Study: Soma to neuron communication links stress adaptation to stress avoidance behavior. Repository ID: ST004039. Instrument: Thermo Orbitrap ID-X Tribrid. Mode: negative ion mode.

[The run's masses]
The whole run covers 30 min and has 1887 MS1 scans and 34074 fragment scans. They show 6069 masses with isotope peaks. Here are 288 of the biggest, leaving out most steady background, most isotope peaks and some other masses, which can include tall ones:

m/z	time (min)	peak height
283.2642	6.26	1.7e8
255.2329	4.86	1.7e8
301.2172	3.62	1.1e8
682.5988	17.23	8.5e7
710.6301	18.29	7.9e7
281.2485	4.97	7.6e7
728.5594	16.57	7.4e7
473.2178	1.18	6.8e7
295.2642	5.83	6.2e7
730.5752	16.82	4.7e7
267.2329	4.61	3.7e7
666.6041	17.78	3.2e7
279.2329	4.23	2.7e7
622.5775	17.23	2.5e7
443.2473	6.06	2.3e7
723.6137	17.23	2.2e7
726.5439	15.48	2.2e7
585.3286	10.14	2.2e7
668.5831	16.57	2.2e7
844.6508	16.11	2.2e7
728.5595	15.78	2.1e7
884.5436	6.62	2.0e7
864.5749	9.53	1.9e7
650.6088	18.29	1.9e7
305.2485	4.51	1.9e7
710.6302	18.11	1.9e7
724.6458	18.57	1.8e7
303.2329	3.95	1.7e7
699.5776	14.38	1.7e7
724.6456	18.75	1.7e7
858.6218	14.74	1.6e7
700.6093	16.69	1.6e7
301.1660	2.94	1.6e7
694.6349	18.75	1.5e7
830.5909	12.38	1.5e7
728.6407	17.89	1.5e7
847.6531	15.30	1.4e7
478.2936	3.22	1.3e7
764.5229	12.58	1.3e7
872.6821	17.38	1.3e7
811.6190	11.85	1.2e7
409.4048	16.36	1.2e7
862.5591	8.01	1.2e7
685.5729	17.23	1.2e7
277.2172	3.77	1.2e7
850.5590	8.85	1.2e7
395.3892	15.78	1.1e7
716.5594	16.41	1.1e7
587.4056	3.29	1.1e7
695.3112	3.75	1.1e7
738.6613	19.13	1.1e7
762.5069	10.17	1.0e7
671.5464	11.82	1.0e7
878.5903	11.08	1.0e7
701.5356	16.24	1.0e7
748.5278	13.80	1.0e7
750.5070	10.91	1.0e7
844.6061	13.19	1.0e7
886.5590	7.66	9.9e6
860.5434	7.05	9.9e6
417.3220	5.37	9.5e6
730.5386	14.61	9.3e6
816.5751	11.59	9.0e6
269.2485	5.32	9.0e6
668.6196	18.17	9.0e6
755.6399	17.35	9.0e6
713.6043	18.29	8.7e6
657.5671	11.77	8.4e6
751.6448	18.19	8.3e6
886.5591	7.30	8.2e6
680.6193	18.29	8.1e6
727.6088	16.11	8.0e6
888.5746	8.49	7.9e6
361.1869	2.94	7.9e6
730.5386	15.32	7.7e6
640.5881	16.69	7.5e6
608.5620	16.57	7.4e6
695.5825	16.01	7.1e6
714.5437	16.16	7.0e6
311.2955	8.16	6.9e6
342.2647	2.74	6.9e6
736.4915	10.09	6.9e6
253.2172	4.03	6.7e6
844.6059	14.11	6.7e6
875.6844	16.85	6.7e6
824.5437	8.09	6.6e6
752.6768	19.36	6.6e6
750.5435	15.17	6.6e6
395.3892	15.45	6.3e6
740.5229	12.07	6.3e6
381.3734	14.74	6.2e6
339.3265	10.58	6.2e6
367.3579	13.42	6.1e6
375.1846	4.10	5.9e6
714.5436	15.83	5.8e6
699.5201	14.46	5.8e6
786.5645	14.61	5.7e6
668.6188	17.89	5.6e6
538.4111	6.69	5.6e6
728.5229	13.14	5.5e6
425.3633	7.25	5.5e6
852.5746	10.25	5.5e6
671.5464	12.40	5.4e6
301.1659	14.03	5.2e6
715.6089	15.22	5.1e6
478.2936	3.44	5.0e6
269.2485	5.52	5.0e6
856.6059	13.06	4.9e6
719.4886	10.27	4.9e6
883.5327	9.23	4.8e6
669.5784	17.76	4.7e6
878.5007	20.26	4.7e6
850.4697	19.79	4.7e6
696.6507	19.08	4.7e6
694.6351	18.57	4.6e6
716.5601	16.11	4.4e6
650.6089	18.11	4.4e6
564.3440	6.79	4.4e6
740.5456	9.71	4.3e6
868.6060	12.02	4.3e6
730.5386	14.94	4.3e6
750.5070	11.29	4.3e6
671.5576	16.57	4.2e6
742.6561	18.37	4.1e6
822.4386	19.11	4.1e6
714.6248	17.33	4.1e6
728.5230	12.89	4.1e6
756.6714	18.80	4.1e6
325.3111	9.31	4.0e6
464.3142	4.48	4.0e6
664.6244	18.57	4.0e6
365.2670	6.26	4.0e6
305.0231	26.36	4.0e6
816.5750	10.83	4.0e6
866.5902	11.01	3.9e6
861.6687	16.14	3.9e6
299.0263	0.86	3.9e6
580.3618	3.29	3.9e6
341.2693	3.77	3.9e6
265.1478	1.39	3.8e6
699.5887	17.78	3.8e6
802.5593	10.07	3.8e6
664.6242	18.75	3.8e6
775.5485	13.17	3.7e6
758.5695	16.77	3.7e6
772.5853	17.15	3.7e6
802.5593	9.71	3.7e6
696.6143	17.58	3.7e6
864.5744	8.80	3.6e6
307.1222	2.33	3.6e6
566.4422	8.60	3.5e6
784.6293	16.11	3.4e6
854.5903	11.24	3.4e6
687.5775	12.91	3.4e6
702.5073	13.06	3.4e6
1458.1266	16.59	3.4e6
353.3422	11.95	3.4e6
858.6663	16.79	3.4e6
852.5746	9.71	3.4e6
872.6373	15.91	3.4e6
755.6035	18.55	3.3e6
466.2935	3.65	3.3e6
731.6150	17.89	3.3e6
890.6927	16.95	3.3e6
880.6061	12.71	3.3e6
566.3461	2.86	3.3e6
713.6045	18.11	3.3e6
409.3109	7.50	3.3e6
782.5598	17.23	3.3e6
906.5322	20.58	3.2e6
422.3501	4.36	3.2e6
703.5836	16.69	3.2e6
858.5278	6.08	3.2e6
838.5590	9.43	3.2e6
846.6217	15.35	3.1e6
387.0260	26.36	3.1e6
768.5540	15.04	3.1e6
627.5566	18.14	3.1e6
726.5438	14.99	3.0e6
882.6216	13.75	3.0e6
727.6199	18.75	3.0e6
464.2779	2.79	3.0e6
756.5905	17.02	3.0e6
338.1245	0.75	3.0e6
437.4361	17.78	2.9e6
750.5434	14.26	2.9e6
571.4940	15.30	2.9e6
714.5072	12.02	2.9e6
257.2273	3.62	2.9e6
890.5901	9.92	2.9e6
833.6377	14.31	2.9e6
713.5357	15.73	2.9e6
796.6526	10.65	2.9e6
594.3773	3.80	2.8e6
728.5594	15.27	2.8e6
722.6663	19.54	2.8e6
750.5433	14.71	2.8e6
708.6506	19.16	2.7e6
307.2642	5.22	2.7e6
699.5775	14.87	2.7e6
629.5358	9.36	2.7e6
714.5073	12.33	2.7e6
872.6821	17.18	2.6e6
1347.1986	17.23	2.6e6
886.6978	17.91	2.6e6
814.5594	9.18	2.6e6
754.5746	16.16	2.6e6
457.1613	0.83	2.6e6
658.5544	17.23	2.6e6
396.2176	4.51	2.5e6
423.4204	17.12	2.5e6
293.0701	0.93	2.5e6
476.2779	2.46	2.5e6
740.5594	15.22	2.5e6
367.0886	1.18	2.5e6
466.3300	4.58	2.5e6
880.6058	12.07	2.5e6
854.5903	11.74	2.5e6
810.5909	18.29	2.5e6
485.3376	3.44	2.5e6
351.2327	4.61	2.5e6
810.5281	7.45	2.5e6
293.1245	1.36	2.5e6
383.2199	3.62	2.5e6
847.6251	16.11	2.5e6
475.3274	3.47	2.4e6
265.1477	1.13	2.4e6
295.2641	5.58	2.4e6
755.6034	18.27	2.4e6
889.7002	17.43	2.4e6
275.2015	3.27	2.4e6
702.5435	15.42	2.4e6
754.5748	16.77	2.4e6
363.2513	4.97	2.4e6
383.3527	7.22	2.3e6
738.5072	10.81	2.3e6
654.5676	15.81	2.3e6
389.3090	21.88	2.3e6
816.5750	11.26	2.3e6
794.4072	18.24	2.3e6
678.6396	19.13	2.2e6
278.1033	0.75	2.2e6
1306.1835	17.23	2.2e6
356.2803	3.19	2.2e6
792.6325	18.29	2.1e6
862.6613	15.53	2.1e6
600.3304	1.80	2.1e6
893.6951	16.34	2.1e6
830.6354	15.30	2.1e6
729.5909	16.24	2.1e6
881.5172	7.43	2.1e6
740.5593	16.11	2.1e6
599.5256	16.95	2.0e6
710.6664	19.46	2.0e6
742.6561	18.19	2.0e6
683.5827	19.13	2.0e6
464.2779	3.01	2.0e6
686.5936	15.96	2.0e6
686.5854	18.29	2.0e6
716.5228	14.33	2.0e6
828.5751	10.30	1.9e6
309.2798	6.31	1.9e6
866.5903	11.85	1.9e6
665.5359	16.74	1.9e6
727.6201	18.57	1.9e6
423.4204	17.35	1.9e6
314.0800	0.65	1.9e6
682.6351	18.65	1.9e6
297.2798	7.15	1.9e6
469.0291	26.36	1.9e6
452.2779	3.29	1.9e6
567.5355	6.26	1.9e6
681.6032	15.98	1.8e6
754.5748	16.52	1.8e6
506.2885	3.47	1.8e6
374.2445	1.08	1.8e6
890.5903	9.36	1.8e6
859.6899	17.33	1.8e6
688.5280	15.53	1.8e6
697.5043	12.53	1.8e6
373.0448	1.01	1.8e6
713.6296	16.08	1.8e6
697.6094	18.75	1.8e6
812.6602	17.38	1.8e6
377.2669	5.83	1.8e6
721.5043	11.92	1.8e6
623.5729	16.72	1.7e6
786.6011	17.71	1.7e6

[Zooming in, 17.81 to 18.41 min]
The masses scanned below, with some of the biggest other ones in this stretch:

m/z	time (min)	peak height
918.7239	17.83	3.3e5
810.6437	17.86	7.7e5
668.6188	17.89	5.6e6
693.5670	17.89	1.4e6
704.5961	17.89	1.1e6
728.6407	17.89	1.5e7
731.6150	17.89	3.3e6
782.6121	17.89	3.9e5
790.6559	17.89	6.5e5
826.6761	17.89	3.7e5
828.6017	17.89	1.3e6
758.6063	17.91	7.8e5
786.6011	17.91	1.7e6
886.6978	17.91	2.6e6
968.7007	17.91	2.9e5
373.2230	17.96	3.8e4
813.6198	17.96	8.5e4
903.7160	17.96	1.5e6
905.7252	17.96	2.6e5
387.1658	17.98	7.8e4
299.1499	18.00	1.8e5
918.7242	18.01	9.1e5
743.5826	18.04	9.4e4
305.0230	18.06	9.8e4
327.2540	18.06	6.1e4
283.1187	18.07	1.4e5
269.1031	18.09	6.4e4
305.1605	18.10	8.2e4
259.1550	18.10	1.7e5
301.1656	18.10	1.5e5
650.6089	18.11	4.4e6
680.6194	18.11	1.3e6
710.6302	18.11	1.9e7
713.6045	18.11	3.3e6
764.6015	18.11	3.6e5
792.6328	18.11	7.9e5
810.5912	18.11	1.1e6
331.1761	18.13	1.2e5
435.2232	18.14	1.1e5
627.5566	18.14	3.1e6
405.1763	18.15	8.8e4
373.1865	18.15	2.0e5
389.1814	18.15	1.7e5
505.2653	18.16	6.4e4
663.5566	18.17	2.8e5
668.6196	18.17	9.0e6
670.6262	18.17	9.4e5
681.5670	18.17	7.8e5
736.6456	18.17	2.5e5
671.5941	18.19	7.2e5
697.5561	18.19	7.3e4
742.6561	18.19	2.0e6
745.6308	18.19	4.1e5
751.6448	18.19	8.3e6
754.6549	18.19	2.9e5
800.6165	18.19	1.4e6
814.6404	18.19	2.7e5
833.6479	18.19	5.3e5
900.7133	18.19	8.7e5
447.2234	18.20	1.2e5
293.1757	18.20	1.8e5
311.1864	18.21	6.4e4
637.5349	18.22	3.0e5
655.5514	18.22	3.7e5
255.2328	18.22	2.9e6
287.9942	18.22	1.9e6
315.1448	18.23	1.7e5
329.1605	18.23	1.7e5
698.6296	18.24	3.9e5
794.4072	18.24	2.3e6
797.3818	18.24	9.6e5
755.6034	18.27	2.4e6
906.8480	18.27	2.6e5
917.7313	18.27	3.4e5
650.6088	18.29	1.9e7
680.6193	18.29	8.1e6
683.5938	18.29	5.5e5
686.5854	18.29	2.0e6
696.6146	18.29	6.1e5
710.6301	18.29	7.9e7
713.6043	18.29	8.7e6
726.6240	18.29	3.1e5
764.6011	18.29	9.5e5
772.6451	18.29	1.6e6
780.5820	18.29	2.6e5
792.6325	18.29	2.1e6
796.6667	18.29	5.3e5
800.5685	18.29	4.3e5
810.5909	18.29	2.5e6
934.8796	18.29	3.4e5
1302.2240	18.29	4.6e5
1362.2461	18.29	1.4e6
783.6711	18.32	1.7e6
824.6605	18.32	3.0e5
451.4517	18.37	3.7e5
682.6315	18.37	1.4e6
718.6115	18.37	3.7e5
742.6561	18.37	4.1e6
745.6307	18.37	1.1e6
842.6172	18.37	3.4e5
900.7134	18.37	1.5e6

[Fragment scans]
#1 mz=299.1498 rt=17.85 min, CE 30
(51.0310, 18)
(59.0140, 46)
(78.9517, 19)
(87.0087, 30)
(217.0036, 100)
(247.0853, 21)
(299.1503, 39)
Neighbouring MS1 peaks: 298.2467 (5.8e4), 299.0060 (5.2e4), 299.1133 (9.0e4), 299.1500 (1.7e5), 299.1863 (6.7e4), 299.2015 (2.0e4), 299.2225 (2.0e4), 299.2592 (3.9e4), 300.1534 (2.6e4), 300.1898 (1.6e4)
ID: Composition C15H23O6-; not identified further. Another ion of the same compound would help confirm this. The spectrum may be mixed.

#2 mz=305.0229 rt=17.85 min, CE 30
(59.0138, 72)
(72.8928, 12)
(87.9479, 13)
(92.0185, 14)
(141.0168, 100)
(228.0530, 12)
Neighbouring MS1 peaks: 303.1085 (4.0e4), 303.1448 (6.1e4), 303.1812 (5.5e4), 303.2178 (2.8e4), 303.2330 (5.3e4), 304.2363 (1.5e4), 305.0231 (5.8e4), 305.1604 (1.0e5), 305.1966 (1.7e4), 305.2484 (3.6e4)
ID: Likely salt cluster ion: C8H12O8Na3-. A better scan would help confirm this. The spectrum may be mixed.

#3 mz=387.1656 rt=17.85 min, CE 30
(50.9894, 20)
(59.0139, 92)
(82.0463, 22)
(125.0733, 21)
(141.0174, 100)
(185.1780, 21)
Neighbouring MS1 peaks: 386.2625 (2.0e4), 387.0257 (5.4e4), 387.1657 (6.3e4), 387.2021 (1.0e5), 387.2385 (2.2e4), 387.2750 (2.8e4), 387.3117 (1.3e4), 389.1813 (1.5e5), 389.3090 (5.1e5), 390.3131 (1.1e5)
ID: Tentative composition C18H27O9-. Some main peaks are unassigned, so the spectrum may be mixed. The spectrum may be mixed.

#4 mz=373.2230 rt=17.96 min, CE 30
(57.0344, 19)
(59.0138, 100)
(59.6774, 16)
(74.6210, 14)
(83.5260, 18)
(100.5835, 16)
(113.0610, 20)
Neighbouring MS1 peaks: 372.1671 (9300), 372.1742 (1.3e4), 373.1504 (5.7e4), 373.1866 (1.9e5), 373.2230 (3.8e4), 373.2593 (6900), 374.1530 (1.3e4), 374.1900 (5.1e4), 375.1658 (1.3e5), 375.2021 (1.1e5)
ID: Composition C19H33O7-; not identified further. The spectrum may be mixed.

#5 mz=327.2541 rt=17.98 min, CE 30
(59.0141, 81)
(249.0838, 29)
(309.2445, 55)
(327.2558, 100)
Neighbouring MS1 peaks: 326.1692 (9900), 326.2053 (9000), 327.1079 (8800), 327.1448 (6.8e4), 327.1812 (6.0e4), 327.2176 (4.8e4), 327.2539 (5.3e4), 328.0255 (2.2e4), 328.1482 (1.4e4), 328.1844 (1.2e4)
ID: Neutral losses: H2O to 309.2445. Composition C19H35O4-; not identified further. The spectrum may be mixed.

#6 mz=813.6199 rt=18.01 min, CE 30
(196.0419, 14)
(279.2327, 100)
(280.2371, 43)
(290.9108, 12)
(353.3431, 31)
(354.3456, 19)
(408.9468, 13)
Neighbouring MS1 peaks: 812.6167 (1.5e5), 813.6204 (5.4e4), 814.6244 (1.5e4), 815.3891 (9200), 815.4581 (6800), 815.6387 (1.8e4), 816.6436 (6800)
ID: Tentative composition C46H87NO8P-.

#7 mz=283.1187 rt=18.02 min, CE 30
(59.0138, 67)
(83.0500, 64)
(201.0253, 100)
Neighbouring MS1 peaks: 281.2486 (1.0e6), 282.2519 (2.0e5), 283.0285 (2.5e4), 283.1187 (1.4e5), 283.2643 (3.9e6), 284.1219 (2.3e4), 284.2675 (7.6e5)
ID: Tentative composition C14H19O6-. A better scan would help confirm this. The spectrum may be mixed.

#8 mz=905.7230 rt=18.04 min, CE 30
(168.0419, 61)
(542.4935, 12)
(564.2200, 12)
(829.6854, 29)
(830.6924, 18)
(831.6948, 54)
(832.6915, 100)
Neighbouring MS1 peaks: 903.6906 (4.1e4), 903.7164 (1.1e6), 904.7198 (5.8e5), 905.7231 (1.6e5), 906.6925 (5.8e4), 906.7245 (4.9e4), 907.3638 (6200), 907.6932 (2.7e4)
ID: Neutral losses: C2H5NO2 to 830.6924. No confident formula. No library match.

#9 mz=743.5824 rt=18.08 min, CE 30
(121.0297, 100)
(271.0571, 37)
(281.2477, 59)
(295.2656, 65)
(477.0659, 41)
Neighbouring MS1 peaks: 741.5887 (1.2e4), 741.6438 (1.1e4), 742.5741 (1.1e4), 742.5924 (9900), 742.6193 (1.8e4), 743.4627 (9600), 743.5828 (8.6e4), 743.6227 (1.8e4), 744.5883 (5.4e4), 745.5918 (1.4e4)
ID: Tentative composition C46H79O7-.

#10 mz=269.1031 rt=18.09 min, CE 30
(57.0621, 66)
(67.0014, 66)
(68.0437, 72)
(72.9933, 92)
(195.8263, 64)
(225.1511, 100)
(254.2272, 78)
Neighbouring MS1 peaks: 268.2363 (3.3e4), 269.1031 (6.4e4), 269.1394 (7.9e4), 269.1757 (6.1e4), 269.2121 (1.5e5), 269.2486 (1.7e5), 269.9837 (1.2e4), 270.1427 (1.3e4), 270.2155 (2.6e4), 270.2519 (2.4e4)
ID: Tentative composition C13H17O6-. A better scan would help confirm this. The spectrum may be mixed.

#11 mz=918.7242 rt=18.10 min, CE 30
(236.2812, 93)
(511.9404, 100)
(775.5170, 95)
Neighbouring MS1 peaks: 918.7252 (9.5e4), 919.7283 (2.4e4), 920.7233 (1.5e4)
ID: Composition C51H100NO12-; not identified further. A better scan would help confirm this. Some main peaks are unassigned, so the spectrum may be mixed.

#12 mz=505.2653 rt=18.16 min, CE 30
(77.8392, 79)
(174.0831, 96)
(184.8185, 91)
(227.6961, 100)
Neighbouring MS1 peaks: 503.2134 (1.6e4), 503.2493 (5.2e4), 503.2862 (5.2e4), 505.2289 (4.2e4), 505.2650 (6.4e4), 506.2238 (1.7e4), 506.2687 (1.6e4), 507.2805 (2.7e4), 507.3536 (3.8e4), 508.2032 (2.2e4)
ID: Tentative composition C24H41O11-. Another ion of the same compound would help confirm this. Some main peaks are unassigned, so the spectrum may be mixed.

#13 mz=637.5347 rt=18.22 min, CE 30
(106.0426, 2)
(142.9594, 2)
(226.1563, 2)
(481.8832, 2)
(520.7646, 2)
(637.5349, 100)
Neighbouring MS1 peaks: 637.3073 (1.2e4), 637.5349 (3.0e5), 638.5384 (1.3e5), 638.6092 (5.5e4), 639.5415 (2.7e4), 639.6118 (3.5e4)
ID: [M-H]- of C46H70O; best candidate, uncertain: 2-octaprenylphenol, CC(C)=CCCC(C)=CCCC(C)=CCCC(C)=CCCC(C)=CCCC(C)=CCCC(C)=CCCC(C)=CCc1ccccc1O.

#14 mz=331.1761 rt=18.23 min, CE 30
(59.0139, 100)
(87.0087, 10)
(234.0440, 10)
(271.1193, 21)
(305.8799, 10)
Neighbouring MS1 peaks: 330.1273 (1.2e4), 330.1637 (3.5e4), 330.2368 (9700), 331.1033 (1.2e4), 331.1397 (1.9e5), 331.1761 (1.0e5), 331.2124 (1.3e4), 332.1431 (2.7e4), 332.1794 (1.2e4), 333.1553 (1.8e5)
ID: Composition C16H27O7-; not identified further.

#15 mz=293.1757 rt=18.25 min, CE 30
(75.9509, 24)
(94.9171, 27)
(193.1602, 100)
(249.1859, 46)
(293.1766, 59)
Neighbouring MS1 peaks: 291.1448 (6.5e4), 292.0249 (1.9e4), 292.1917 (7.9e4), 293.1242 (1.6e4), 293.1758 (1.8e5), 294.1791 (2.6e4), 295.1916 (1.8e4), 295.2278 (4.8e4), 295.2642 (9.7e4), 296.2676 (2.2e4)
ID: Neutral losses: CO2 to 249.1859. Likely formula C17H26O4 ([M-H]-, ion C17H25O4-).
Chance of each structure for C17H26O4 [M-H]-: CC(C(=O)O)C(=O)OC1(C(C)C)C2CC3CC(C2)CC1C3 9% | CC(C(=O)O)C(=O)OC1(C(C)C)CC2CC1C1CCCC21 4% | not listed 87%

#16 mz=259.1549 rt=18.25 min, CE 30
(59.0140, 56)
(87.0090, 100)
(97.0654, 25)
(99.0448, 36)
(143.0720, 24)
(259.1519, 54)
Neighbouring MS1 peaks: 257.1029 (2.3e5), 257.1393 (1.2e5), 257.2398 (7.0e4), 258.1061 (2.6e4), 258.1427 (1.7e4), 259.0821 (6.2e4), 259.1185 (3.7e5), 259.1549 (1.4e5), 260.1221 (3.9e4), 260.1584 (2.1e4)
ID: Likely formula C12H22O3 ([M+HCOO]-, ion C13H23O5-). The spectrum may be mixed.

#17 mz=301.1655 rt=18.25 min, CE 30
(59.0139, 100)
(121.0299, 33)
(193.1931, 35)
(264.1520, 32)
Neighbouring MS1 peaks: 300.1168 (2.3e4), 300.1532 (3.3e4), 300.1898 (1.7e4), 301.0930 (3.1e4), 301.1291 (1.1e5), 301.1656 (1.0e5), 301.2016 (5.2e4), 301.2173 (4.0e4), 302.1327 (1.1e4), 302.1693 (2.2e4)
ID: Composition C15H25O6-; not identified further.

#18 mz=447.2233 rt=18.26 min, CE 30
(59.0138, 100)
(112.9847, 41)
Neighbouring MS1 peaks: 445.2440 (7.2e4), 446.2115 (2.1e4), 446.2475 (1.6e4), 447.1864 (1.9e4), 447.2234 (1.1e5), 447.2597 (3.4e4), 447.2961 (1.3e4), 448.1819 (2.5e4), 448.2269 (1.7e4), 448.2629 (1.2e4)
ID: Tentative composition C21H35O10-. A better scan would help confirm this.

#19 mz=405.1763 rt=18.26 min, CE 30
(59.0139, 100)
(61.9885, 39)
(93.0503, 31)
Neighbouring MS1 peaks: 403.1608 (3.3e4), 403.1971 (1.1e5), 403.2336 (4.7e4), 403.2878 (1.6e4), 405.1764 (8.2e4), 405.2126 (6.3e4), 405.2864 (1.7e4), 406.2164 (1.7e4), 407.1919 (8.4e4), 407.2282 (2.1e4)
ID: Tentative composition C18H29O10-.

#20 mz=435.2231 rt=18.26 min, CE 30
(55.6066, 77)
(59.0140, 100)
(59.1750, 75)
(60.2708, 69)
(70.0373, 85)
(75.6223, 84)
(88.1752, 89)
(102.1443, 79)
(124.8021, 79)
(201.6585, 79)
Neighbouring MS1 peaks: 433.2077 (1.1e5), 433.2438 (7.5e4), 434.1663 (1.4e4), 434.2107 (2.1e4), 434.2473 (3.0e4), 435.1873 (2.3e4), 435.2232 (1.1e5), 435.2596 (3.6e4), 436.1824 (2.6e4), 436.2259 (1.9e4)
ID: Tentative composition C20H35O10-. A better scan would help confirm this. Some main peaks are unassigned, so the spectrum may be mixed.

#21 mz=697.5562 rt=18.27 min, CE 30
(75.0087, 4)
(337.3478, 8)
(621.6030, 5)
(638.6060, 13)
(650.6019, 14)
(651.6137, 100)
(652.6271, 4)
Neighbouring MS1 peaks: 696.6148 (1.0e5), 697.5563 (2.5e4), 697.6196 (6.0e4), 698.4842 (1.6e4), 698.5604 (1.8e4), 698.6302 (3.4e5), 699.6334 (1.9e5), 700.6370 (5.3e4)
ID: Likely inorganic or metal-containing ion. The spectrum may be mixed.

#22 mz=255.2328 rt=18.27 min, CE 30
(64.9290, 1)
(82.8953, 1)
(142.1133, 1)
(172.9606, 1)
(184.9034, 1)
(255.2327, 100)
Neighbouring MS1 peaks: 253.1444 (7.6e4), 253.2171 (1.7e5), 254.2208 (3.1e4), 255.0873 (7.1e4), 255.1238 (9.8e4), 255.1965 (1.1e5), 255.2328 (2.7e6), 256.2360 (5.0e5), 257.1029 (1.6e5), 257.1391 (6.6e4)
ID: Tentative composition C16H31O2-. A better scan would help confirm this.

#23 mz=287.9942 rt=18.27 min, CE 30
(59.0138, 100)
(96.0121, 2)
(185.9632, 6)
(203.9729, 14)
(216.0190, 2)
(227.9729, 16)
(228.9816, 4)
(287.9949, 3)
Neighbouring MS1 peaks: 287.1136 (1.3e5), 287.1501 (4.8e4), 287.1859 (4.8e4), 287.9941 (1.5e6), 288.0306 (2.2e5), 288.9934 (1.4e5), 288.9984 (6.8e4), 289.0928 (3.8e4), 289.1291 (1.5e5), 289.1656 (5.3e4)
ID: Neutral losses: C2H4O2 to 227.9729. Candidate ion formulas, none certain: C8H8N3O5P2- 0.58; C6H11NO8PS- 0.13. If right, neutral C8H9N3O5P2, [M-H]-. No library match.

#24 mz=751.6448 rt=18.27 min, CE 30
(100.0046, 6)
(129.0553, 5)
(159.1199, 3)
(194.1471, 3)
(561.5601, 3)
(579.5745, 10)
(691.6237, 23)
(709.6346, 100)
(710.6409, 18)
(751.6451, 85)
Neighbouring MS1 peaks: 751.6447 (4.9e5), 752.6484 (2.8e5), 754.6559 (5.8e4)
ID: Composition C46H87O7-; not identified further.

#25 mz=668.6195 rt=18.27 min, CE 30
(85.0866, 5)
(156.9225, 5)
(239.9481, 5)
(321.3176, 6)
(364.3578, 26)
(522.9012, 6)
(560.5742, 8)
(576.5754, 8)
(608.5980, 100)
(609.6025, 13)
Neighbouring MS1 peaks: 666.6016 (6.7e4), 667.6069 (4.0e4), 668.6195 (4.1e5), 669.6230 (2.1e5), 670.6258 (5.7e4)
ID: Neutral losses: C2H4O2 to 608.5980. A weak lead: Cer 39:0;O2, C39H79NO3, [M+CH3COO]-. A better scan would help confirm this.

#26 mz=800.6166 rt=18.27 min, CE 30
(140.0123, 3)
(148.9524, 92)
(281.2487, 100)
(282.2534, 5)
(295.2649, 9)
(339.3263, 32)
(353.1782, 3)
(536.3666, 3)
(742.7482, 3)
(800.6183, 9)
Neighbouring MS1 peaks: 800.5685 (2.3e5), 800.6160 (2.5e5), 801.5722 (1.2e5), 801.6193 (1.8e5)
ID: The fragments point to phosphatidylethanolamine: PE 18:1_22:0, C45H88NO8P, [M-H]-. Double-bond positions are not determined.

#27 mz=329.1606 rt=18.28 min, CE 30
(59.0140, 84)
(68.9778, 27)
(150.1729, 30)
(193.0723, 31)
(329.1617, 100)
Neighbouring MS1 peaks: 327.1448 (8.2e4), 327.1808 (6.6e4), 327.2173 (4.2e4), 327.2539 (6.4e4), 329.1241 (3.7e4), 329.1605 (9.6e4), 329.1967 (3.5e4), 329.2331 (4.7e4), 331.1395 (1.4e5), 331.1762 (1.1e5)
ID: Composition C16H25O7-; not identified further. A better scan would help confirm this. The spectrum may be mixed.

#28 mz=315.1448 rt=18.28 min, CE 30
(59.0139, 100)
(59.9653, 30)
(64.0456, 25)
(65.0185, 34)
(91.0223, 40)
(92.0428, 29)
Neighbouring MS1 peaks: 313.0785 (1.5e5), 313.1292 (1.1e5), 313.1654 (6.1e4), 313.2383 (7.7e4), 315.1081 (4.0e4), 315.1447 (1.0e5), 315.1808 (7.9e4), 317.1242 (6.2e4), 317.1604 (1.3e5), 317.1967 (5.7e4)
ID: Tentative composition C15H23O7-. A better scan would help confirm this. Some main peaks are unassigned, so the spectrum may be mixed. The spectrum may be mixed.

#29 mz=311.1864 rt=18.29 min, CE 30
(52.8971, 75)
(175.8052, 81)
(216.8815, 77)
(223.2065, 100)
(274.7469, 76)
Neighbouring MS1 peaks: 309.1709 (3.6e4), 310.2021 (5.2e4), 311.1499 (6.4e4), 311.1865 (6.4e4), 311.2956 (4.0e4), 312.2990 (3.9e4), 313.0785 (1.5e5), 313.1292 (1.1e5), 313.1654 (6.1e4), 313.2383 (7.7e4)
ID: Tentative composition C17H27O5-. A better scan would help confirm this. The spectrum may be mixed.

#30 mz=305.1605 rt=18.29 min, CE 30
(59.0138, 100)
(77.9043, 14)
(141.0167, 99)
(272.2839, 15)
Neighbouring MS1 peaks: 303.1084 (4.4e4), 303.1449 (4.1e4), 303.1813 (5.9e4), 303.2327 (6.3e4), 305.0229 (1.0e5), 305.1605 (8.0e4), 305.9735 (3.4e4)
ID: Tentative composition C14H25O7-. A better scan would help confirm this. Some main peaks are unassigned, so the spectrum may be mixed. The spectrum may be mixed.

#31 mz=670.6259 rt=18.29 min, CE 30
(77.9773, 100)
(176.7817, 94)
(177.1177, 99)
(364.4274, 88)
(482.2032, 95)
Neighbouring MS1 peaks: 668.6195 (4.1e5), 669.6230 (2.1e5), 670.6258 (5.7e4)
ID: Tentative composition C41H82NO5-. The selected precursor is its M+2 isotope peak.

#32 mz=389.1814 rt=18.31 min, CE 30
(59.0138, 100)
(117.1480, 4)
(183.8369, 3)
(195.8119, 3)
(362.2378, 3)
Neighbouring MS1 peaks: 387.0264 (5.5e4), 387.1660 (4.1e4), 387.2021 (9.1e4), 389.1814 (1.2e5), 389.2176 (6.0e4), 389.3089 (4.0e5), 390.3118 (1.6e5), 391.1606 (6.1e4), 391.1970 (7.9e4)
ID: Tentative composition C18H29O9-. The spectrum may be mixed.

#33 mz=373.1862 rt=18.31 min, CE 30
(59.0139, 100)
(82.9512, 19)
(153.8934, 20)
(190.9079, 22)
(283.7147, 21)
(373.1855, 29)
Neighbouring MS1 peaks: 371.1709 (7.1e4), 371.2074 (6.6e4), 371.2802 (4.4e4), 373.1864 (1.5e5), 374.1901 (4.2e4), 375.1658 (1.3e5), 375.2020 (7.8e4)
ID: Composition C18H29O8-; not identified further. A better scan would help confirm this.

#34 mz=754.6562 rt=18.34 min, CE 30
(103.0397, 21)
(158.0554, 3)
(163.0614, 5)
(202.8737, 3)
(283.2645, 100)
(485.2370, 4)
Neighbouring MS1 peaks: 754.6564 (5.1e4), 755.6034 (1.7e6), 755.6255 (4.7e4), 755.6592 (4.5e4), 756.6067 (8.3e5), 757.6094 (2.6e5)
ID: Formula only (level 4): C43H85NO5, [M+CH3COO]-.

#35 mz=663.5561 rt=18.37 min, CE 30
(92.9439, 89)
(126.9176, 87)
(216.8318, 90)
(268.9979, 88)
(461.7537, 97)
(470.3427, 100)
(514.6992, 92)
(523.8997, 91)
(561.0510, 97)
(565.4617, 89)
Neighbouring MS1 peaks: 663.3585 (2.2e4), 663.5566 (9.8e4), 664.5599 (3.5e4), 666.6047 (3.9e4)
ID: Likely inorganic or metal-containing ion.

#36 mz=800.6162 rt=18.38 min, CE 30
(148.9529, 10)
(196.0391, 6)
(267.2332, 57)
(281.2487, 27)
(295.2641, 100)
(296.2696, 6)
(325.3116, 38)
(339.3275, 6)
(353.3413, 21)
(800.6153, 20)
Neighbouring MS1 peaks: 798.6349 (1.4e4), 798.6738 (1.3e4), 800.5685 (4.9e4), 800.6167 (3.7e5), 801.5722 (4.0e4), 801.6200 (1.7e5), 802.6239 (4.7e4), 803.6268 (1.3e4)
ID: Lipid: PE 40:1 (C45H88NO8P, [M-H]-).

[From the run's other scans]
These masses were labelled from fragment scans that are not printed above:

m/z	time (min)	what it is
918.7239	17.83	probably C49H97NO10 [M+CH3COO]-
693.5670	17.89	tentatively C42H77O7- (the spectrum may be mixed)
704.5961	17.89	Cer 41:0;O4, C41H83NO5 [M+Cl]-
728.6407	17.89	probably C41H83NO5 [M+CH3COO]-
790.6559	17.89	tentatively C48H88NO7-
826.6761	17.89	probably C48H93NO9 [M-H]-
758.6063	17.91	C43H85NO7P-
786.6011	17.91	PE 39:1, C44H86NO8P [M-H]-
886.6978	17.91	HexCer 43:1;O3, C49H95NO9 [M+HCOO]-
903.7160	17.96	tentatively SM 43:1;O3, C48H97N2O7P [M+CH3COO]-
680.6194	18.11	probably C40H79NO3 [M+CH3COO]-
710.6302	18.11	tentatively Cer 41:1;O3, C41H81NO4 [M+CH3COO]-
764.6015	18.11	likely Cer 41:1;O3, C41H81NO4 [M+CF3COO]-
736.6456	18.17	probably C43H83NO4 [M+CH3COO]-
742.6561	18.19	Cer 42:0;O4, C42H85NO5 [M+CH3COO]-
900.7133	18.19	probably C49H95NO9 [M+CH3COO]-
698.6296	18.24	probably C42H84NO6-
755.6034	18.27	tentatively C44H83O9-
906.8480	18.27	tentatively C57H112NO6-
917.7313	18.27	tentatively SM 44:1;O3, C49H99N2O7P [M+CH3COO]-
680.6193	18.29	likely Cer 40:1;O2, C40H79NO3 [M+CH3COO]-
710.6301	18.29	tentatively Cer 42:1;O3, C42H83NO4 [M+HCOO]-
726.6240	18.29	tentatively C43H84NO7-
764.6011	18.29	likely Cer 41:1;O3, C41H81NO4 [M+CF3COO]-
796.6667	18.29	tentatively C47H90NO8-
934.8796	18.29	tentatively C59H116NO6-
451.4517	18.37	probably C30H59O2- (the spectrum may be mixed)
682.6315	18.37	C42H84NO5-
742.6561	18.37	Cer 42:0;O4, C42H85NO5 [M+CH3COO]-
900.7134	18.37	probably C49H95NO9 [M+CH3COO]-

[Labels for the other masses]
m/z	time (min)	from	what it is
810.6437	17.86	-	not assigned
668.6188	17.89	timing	probably [M-H]- of the molecule that gives 704.5961 (Cer 41:0;O4)
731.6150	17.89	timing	probably [M+NO3]- of the molecule that gives 704.5961 (Cer 41:0;O4)
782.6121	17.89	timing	probably [M+CF3COO]- of the molecule that gives 704.5961 (Cer 41:0;O4)
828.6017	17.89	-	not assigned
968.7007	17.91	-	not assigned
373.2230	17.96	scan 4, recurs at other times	C19H33O7- (the spectrum may be mixed) (perhaps background, or a peak's tail)
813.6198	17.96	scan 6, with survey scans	probably an isotope peak of 812.6167
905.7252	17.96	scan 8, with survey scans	probably an isotope peak of 903.7160
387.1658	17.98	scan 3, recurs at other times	tentatively C18H27O9- (the spectrum may be mixed) (perhaps background, or a peak's tail)
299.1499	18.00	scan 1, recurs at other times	probably C15H23O6- (the spectrum may be mixed) (perhaps background, or a peak's tail)
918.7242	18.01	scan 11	probably C51H100NO12- (the spectrum may be mixed)
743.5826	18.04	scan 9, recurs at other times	tentatively C46H79O7- (perhaps background, or a peak's tail)
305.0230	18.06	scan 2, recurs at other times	probably a salt cluster ion (perhaps background, or a peak's tail)
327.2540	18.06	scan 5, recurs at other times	probably C19H35O4- (the spectrum may be mixed) (perhaps background, or a peak's tail)
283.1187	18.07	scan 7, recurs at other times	tentatively C14H19O6- (the spectrum may be mixed) (perhaps background, or a peak's tail)
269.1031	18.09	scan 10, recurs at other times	tentatively C13H17O6- (the spectrum may be mixed) (perhaps background, or a peak's tail)
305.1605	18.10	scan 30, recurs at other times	tentatively C14H25O7- (the spectrum may be mixed) (perhaps background, or a peak's tail)
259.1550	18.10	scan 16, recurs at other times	probably C12H22O3 [M+HCOO]- (the spectrum may be mixed) (perhaps background, or a peak's tail)
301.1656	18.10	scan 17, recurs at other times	C15H25O6- (perhaps background, or a peak's tail)
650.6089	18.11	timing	probably [M-H]- of the molecule that gives 764.6015 (likely Cer 41:1;O3)
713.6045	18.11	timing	probably [M+NO3]- of the molecule that gives 764.6015 (likely Cer 41:1;O3)
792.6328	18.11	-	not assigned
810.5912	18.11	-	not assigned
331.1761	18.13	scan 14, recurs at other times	C16H27O7- (perhaps background, or a peak's tail)
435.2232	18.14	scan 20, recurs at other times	tentatively C20H35O10- (the spectrum may be mixed) (perhaps background, or a peak's tail)
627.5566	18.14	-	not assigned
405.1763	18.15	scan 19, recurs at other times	tentatively C18H29O10- (perhaps background, or a peak's tail)
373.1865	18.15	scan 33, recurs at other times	probably C18H29O8- (perhaps background, or a peak's tail)
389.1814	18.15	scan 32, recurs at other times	tentatively C18H29O9- (the spectrum may be mixed) (perhaps background, or a peak's tail)
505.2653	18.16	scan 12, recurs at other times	tentatively C24H41O11- (the spectrum may be mixed) (perhaps background, or a peak's tail)
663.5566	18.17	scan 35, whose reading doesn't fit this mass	not assigned
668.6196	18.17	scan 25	tentatively Cer 39:0;O2, C39H79NO3 [M+CH3COO]-
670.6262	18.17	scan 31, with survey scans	probably an isotope peak of 668.6196
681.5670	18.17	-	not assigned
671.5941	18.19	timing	probably [M+NO3]- of the molecule that gives 668.6196 (tentatively Cer 39:0;O2)
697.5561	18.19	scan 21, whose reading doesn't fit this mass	not assigned
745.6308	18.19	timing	probably [M+NO3]- of the molecule that gives 742.6561 (Cer 42:0;O4)
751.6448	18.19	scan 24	C46H87O7-, which with 814.6404 and 833.6479 fits [M-H]- of C46H88O7
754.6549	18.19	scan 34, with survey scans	probably an isotope peak of 751.6448, and not the ion that its scan alone suggests
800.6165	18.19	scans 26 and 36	PE 18:1_22:0, C45H88NO8P [M-H]-
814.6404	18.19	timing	probably [M+NO3]- of the molecule that gives 751.6448 (C46H88O7)
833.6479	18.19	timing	probably [M-H+CH3COONa]- of the molecule that gives 751.6448 (C46H88O7)
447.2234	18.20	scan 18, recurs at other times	tentatively C21H35O10- (perhaps background, or a peak's tail)
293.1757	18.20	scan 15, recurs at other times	probably C17H26O4 [M-H]- (perhaps background, or a peak's tail)
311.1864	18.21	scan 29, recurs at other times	tentatively C17H27O5- (the spectrum may be mixed) (perhaps background, or a peak's tail)
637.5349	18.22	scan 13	tentatively 2-octaprenylphenol, C46H70O [M-H]-
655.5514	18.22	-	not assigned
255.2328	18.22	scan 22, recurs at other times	tentatively C16H31O2- (perhaps background, or a peak's tail)
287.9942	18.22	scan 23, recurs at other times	not assigned (perhaps background, or a peak's tail)
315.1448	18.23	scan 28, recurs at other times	tentatively C15H23O7- (the spectrum may be mixed) (perhaps background, or a peak's tail)
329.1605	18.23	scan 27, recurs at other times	probably C16H25O7- (the spectrum may be mixed) (perhaps background, or a peak's tail)
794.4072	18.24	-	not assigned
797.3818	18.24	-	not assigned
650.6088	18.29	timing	probably [M-H]- of the molecule that gives 764.6011 (likely Cer 41:1;O3)
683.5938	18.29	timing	probably [M+NO3]- of the molecule that gives 680.6193 (likely Cer 40:1;O2)
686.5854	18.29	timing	probably [M+Cl]- of the molecule that gives 764.6011 (likely Cer 41:1;O3)
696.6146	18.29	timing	probably [M+HCOO]- of the molecule that gives 764.6011 (likely Cer 41:1;O3)
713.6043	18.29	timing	probably [M+NO3]- of the molecule that gives 764.6011 (likely Cer 41:1;O3)
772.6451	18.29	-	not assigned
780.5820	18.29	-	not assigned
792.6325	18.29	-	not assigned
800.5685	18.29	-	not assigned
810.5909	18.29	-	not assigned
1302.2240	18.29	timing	probably [2M-H]- of the molecule that gives 764.6011 (likely Cer 41:1;O3)
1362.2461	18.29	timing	probably [2M-H]- of the molecule that gives 726.6240 (tentatively C42H83NO5)
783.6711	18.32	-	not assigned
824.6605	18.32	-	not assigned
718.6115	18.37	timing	probably [M+Cl]- of the molecule that gives 742.6561 (Cer 42:0;O4)
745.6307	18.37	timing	probably [M+NO3]- of the molecule that gives 742.6561 (Cer 42:0;O4)
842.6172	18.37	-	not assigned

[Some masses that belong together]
- At 17.89 min, 4 masses probably come from one molecule, Cer 41:0;O4 (C41H83NO5): 704.5961 [M+Cl]-, 668.6188 [M-H]-, 731.6150 [M+NO3]- and 782.6121 [M+CF3COO]-.
- At 18.11 min, 3 masses probably come from one molecule, likely Cer 41:1;O3 (C41H81NO4): 764.6015 [M+CF3COO]-, 650.6089 [M-H]- and 713.6045 [M+NO3]-.
- At 18.17 min, 2 masses probably come from one molecule, tentatively Cer 39:0;O2 (C39H79NO3): 668.6196 [M+CH3COO]- and 671.5941 [M+NO3]-.
- At 18.19 min, 2 masses probably come from one molecule, Cer 42:0;O4 (C42H85NO5): 742.6561 [M+CH3COO]- and 745.6308 [M+NO3]-.
- At 18.19 min, 3 masses probably come from one molecule, C46H88O7: 751.6448 [M-H]-, 814.6404 [M+NO3]- and 833.6479 [M-H+CH3COONa]-.
- At 18.29 min, 2 masses probably come from one molecule, likely Cer 40:1;O2 (C40H79NO3): 680.6193 [M+CH3COO]- and 683.5938 [M+NO3]-.
- At 18.29 min, 6 masses probably come from one molecule, likely Cer 41:1;O3 (C41H81NO4): 764.6011 [M+CF3COO]-, 650.6088 [M-H]-, 696.6146 [M+HCOO]-, 686.5854 [M+Cl]-, 713.6043 [M+NO3]- and 1302.2240 [2M-H]-.
- At 18.29 min, 2 masses probably come from one molecule, C42H83NO5: 726.6240 [M+HCOO]- and 1362.2461 [2M-H]-.
- At 18.37 min, 3 masses probably come from one molecule, Cer 42:0;O4 (C42H85NO5): 742.6561 [M+CH3COO]-, 718.6115 [M+Cl]- and 745.6307 [M+NO3]-.